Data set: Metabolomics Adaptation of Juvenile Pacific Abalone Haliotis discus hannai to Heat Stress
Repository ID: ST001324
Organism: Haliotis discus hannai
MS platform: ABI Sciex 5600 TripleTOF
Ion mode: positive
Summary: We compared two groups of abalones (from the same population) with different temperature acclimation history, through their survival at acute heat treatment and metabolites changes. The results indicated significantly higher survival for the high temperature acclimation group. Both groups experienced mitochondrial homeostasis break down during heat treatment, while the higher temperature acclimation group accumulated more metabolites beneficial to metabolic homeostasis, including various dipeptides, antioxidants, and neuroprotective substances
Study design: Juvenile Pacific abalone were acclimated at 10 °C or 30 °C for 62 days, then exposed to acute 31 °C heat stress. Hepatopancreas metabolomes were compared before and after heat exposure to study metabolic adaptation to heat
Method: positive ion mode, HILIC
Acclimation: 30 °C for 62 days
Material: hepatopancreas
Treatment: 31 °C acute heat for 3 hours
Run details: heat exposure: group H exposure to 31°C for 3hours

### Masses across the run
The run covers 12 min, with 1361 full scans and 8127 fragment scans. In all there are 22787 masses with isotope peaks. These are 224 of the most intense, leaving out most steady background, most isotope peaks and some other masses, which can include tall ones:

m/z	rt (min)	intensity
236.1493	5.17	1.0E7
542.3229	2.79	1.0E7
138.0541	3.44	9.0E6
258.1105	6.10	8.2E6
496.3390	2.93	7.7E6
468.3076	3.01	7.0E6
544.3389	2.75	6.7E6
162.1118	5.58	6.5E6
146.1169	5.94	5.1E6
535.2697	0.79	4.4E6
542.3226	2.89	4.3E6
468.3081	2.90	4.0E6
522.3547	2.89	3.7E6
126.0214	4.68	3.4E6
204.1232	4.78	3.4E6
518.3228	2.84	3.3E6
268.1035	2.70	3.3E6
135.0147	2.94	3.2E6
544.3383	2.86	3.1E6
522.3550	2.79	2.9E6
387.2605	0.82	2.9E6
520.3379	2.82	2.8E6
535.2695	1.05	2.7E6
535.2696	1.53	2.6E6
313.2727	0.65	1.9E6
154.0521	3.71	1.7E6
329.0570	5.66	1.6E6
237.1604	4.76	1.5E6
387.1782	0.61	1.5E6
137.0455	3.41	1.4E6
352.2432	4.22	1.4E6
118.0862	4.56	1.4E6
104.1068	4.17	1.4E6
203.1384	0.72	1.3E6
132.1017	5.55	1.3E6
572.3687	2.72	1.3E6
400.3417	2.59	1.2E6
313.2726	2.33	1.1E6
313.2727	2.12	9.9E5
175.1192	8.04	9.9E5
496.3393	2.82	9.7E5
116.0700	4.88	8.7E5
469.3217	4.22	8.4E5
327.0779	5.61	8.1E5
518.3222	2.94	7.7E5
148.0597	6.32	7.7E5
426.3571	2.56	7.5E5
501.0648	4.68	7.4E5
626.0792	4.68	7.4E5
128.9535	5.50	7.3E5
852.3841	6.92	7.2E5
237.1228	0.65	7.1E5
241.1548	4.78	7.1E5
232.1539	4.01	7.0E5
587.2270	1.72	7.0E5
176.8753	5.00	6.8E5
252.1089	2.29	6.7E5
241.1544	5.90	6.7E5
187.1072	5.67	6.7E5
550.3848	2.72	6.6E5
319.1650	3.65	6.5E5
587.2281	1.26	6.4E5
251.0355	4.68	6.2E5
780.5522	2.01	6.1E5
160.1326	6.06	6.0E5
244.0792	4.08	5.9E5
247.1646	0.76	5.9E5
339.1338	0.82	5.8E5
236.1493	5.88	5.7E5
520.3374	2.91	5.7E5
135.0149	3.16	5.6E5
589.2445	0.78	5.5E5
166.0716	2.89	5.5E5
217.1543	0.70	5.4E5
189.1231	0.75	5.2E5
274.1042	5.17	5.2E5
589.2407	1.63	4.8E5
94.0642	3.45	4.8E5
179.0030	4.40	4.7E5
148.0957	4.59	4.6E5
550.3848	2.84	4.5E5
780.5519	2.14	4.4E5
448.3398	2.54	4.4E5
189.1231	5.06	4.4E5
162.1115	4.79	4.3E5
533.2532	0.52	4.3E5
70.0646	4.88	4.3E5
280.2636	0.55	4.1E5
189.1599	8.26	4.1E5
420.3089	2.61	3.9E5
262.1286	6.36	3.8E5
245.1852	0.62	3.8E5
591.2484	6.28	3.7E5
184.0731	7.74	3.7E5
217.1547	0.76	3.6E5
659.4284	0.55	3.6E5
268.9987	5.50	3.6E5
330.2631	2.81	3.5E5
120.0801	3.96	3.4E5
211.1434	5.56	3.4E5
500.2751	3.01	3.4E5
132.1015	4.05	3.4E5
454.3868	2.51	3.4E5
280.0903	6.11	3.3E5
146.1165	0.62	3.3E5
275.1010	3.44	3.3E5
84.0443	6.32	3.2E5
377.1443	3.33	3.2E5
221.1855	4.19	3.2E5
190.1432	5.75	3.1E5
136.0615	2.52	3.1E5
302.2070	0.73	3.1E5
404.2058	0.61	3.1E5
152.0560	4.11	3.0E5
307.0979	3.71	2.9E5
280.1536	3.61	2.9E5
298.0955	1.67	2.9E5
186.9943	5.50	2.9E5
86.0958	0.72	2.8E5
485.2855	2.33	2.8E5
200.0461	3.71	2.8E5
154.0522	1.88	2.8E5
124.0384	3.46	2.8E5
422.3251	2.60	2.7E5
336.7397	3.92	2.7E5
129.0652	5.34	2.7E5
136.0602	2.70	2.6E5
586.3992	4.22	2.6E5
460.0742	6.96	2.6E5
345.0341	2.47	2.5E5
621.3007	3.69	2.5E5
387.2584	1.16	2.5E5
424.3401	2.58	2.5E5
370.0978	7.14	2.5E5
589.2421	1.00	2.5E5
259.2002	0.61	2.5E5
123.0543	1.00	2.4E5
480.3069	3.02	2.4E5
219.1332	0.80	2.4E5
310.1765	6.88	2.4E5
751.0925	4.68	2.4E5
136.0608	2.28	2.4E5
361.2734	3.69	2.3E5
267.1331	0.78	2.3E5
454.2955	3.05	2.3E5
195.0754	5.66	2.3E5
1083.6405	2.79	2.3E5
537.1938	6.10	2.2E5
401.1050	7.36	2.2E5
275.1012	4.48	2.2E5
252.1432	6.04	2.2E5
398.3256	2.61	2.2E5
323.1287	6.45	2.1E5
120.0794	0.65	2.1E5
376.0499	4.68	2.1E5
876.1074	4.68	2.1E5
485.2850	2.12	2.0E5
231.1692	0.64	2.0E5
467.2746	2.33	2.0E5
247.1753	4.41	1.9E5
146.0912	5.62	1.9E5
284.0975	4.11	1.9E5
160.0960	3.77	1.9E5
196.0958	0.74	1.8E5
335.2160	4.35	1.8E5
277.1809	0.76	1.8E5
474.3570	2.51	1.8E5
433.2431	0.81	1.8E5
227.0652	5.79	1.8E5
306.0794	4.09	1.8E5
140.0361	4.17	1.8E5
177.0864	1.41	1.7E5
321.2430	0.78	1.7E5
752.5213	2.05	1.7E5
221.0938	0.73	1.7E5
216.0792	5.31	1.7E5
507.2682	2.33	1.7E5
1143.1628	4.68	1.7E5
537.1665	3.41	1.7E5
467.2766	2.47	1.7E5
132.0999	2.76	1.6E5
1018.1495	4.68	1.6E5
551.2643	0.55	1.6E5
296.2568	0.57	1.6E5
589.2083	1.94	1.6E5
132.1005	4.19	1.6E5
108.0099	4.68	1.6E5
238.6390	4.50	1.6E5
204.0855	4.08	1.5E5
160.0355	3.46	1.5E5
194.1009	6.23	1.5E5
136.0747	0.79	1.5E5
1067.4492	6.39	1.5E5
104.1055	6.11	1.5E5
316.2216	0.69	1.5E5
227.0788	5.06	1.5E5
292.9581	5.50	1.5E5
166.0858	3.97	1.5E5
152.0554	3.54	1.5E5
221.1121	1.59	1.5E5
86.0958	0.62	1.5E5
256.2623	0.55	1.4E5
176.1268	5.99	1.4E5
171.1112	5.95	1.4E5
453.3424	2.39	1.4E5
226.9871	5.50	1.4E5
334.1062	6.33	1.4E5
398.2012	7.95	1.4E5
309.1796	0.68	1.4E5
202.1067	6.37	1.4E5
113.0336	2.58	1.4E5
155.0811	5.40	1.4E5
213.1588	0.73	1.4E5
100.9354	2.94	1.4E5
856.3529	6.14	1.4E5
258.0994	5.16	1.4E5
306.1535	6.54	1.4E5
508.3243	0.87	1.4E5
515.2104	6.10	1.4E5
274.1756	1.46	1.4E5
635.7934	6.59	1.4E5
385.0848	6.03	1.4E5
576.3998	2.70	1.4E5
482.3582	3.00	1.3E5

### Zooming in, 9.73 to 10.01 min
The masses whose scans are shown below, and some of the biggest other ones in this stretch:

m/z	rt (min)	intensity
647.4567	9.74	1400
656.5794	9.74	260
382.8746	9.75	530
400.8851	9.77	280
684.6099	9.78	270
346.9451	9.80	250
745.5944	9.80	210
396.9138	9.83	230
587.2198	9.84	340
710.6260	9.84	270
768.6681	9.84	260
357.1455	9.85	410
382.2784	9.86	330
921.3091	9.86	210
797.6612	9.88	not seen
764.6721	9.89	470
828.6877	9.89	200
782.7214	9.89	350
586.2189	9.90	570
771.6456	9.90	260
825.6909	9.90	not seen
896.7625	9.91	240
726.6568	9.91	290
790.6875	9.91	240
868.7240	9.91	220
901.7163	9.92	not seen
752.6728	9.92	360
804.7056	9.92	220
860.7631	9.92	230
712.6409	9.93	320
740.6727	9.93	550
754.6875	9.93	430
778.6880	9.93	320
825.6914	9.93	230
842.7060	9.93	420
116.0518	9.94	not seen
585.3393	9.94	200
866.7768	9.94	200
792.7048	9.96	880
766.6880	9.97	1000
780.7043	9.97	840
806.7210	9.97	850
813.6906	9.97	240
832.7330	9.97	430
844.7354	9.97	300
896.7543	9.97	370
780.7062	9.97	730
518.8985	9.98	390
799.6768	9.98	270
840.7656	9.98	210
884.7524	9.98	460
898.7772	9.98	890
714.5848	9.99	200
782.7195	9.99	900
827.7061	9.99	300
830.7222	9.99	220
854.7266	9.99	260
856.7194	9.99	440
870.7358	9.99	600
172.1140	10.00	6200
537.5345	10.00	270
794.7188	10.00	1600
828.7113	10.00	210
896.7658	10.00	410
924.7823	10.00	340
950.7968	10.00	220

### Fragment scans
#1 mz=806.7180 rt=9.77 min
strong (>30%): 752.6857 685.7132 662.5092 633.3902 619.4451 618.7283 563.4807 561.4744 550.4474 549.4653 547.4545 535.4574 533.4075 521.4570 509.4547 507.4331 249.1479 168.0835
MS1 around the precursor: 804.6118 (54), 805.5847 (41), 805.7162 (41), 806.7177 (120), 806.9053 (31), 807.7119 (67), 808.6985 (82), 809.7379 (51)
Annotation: Ion formula probably C50H96NO6+.

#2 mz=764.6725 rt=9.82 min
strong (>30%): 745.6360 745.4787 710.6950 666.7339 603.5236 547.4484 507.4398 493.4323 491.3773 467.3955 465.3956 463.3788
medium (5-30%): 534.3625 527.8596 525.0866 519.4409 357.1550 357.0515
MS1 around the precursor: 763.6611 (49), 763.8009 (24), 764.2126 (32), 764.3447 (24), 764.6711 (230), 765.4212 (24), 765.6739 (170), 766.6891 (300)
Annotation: Ion formula probably C47H90NO6+. Some main peaks are unassigned, so the spectrum may be mixed.

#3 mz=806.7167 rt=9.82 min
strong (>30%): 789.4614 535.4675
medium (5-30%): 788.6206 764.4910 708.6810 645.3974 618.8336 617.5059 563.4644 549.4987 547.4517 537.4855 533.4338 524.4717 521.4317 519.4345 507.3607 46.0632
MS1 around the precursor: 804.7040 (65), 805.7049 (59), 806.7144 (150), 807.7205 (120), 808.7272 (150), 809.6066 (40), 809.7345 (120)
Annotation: Ion formula probably C50H94NO6+. What was isolated is the M+2 isotope of that ion.

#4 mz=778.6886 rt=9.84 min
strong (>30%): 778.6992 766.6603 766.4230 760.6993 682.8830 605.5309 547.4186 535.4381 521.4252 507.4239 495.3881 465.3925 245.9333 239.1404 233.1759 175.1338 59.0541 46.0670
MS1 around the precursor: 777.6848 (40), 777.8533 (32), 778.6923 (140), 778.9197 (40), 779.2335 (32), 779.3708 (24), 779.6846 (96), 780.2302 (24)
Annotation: Ion formula probably C48H92NO6+. This scan alone may not settle the call. Some main peaks are unassigned, so the spectrum may be mixed.

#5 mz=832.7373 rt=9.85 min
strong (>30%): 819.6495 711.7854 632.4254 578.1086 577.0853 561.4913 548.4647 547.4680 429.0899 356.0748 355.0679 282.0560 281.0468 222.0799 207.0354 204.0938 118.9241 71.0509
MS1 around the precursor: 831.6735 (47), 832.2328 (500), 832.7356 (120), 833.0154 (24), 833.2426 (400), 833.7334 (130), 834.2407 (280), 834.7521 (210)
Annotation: Ion formula probably C52H98NO6+.

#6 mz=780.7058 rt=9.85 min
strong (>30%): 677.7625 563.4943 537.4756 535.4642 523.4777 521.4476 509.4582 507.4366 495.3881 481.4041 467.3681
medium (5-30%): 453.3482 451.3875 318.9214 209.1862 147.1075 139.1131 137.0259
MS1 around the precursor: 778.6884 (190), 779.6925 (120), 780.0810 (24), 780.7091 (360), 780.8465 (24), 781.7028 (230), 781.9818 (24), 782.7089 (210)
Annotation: Ion formula probably C48H94NO6+.

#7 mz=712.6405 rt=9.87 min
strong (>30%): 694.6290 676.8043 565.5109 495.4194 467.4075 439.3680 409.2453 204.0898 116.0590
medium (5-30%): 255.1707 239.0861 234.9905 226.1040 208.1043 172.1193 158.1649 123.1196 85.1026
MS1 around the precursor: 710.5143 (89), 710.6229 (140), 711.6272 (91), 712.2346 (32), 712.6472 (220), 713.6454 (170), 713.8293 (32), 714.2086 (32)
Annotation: Ion formula probably C43H86NO6+. Some main peaks are unassigned, so the spectrum may be mixed.

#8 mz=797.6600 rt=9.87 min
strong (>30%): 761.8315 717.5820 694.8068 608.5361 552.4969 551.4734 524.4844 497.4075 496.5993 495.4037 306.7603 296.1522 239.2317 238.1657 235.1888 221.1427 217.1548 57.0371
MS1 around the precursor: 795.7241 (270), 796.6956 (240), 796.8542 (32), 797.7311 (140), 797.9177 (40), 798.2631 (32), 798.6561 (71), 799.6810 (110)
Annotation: Ion formula probably C49H90NaO6+. Another ion of the same compound would help confirm this.

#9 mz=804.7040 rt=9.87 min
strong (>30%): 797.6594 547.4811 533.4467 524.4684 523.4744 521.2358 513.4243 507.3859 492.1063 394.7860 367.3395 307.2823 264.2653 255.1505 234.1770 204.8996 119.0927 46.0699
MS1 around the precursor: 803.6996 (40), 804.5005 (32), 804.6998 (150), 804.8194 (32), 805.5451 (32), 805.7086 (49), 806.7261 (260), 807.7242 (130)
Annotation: Ion formula probably C50H94NO6+. Some main peaks are unassigned, so the spectrum may be mixed.

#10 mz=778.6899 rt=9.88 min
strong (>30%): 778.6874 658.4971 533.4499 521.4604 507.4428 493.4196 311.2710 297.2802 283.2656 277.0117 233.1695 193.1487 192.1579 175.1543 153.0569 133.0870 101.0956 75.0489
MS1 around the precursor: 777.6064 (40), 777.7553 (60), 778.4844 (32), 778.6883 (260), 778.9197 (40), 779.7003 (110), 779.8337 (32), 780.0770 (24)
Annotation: Level 4: C48H92NO6+.
Assigned peaks:
  101.0956 C6H13O+
  153.0569 C8H9O3+
  283.2656 C18H35O2+
  297.2802 C19H37O2+
  507.4428 C32H59O4+
  521.4604 C33H61O4+

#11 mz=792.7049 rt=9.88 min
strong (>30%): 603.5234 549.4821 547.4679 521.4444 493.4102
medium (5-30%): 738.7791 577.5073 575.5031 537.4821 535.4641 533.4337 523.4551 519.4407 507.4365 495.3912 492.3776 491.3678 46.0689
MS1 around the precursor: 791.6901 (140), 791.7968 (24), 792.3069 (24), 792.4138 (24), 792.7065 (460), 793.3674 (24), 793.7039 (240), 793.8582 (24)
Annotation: Ion formula probably C49H94NO6+. (p = 0.75). Likely class: Glycerolipids.
Assigned peaks:
  519.4407 C33H59O4+
  575.5031 C37H67O4+

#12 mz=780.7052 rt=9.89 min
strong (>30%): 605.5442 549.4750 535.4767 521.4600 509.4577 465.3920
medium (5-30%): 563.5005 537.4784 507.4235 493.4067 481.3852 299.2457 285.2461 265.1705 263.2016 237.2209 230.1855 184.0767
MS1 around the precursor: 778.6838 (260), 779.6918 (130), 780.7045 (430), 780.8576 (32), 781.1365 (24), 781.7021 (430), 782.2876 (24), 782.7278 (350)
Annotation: Ion formula probably C48H94NO6+. (p = 0.75). Likely class: Glycerolipids.
Assigned peaks:
  184.0767 C12H10NO+
  237.2209 C16H29O+
  263.2016 C17H27O2+
  285.2461 C17H33O3+
  509.4577 C32H61O4+
  521.4600 C33H61O4+
  535.4767 C34H63O4+

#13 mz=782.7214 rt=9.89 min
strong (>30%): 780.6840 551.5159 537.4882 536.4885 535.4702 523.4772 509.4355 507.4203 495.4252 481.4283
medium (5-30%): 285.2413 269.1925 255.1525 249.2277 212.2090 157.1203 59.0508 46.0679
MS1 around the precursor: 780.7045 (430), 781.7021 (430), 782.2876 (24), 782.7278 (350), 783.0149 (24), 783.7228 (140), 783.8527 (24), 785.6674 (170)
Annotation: Ion formula probably C48H96NO6+. Some main peaks are unassigned, so the spectrum may be mixed.

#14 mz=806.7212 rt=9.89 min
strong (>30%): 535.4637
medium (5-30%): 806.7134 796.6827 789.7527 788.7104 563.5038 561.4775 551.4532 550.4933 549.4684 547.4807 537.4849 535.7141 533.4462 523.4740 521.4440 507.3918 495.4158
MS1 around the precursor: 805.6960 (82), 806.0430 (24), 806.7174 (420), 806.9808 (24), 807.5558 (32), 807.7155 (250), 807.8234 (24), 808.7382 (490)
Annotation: Ion formula probably C50H96NO6+. (p = 0.75).
Assigned peaks:
  523.4740 C33H63O4+
  547.4807 C35H63O4+
  563.5038 C36H67O4+

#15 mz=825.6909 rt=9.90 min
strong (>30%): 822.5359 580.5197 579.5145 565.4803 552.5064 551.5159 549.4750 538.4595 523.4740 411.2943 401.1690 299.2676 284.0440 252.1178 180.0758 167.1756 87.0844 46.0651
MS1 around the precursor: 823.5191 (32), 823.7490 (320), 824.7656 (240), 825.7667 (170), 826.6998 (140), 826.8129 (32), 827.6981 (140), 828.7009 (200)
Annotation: Ion formula probably C51H94NaO6+. Another ion of the same compound would help confirm this.

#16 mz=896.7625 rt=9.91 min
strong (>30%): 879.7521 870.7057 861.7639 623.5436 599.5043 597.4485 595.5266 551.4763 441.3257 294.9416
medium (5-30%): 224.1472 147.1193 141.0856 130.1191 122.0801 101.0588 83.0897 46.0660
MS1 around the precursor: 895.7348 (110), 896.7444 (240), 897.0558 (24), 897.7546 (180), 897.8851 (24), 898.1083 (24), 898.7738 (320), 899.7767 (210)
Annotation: Ion formula probably C57H102NO6+. (p = 0.89). Likely class: Glycerolipids.
Assigned peaks:
  147.1193 C11H15+
  224.1472 C16H18N+
  441.3257 C25H45O6+
  551.4763 C34H63O5+
  599.5043 C39H67O4+
  623.5436 C42H71O3+
  879.7521 C57H99O6+

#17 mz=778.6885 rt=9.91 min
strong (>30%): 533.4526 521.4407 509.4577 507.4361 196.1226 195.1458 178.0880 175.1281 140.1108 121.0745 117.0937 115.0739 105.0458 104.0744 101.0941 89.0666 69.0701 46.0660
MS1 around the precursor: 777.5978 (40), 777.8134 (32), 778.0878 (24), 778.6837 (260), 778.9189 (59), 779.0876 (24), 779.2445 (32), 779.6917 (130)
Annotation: Ion formula probably C48H92NO6+. Some main peaks are unassigned, so the spectrum may be mixed.

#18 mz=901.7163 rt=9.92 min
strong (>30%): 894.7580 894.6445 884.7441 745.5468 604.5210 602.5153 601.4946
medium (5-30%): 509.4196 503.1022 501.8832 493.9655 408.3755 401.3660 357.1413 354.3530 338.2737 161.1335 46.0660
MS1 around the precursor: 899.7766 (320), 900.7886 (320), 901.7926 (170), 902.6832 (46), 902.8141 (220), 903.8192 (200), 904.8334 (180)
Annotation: Ion formula probably C57H98NaO6+. Another ion of the same compound would help confirm this.

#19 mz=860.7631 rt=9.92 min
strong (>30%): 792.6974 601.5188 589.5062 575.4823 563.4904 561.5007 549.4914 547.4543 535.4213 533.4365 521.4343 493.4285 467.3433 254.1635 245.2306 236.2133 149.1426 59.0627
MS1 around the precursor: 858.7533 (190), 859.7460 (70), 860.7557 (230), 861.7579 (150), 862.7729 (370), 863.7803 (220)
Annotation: Ion formula probably C54H102NO6+.

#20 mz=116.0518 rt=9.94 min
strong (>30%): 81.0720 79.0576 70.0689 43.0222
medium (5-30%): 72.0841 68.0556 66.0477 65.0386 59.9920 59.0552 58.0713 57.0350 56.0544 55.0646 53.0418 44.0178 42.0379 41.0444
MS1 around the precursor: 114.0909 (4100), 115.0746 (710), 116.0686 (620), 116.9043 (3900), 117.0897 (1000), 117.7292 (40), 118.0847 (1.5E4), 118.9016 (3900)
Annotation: No formula scored well. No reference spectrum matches.

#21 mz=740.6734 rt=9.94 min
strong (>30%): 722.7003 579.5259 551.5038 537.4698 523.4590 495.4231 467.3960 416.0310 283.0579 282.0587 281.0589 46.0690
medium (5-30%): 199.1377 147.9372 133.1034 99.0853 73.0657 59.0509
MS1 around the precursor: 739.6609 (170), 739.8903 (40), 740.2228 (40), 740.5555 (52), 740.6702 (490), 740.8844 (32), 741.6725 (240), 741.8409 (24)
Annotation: Ion formula probably C45H90NO6+. Some main peaks are unassigned, so the spectrum may be mixed.

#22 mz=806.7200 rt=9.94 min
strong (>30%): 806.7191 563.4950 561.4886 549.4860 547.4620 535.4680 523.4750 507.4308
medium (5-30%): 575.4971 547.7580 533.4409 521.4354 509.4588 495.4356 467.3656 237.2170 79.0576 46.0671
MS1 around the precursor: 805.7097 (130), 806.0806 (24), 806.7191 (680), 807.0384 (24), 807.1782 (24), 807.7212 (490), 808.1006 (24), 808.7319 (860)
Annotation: Small ions: 46.0671 C2H8N+. No formula scored well. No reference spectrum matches.

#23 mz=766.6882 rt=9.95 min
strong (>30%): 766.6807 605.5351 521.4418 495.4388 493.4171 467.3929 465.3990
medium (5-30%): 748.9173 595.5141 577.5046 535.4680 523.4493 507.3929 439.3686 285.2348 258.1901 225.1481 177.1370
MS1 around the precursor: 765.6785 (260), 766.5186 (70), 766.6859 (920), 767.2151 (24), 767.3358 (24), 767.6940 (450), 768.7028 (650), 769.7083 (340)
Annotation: Ion formula probably C47H92NO6+.

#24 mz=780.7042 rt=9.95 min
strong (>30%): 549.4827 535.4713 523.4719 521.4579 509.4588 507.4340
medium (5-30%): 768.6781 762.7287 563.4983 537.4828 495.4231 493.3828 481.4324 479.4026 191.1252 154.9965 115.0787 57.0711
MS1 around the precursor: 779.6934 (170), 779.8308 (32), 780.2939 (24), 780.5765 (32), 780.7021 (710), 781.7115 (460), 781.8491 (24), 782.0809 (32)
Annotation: Ion formula probably C48H94NO6+.

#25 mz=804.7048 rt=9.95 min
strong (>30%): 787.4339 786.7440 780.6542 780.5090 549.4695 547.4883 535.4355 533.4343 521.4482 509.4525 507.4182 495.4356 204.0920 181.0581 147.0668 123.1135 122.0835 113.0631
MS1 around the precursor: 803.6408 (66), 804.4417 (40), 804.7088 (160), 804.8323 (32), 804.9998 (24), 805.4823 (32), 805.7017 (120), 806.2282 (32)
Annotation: Ion formula probably C50H94NO6+. This scan alone may not settle the call.

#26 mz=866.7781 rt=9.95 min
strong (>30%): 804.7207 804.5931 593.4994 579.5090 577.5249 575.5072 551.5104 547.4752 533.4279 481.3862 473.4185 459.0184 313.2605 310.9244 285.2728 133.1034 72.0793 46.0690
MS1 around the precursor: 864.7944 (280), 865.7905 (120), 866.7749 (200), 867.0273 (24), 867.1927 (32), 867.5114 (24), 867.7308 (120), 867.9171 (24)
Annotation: Ion formula probably C53H104NO7+. Another ion of the same compound would help confirm this.

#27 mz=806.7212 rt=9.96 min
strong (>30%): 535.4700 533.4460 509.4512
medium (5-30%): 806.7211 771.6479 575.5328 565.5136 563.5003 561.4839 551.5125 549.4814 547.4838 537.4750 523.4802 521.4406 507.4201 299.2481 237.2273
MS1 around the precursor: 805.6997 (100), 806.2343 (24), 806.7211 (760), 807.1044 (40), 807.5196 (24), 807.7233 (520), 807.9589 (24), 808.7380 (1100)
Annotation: Ion formula probably C50H96NO6+.

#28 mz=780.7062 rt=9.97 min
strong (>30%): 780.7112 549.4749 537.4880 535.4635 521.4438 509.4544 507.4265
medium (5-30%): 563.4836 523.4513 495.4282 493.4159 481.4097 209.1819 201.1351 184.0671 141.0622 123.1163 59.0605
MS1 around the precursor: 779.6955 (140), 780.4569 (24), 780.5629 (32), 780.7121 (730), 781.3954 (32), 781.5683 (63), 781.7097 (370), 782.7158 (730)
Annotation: Ion formula probably C48H94NO6+.

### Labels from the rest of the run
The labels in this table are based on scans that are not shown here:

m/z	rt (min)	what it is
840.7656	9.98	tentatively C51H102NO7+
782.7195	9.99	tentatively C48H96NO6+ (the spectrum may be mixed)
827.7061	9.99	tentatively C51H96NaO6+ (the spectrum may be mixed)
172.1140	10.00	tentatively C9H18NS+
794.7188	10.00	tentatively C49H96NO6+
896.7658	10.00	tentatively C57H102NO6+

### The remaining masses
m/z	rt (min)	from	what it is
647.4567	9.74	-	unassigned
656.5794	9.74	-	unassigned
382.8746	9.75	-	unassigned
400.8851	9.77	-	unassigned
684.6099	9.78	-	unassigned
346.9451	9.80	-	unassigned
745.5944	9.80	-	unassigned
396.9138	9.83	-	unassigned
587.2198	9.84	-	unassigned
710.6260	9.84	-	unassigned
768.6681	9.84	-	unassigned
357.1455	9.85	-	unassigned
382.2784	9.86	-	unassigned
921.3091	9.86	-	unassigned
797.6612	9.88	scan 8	tentatively C49H90NaO6+ (not in the survey scan, so doubtful)
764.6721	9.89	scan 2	tentatively C47H90NO6+ (the spectrum may be mixed)
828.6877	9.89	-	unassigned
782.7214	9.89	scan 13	tentatively C48H96NO6+ (the spectrum may be mixed)
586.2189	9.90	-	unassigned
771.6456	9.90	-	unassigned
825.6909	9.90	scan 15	tentatively C51H94NaO6+ (not in the survey scan, so doubtful)
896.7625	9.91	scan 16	tentatively C57H102NO6+
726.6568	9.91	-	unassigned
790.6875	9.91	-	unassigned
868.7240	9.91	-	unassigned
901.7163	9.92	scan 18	tentatively C57H98NaO6+ (not in the survey scan, so doubtful)
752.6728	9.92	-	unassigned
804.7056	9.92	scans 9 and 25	tentatively C50H94NO6+ (the spectrum may be mixed)
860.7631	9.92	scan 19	tentatively C54H102NO6+
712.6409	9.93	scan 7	tentatively C43H86NO6+ (the spectrum may be mixed)
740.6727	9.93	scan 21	tentatively C45H90NO6+ (the spectrum may be mixed)
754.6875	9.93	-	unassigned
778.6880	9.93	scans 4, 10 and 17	tentatively C48H92NO6+ (the spectrum may be mixed)
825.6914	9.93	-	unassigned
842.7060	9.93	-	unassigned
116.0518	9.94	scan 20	unassigned
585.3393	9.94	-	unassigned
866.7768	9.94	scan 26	tentatively C53H104NO7+
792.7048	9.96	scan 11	tentatively C49H94NO6+
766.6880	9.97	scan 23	tentatively C47H92NO6+
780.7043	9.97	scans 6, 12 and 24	tentatively C48H94NO6+
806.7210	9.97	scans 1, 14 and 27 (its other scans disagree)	tentatively C50H96NO6+
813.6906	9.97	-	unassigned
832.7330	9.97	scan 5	tentatively C52H98NO6+
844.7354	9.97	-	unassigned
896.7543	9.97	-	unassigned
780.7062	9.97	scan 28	tentatively C48H94NO6+
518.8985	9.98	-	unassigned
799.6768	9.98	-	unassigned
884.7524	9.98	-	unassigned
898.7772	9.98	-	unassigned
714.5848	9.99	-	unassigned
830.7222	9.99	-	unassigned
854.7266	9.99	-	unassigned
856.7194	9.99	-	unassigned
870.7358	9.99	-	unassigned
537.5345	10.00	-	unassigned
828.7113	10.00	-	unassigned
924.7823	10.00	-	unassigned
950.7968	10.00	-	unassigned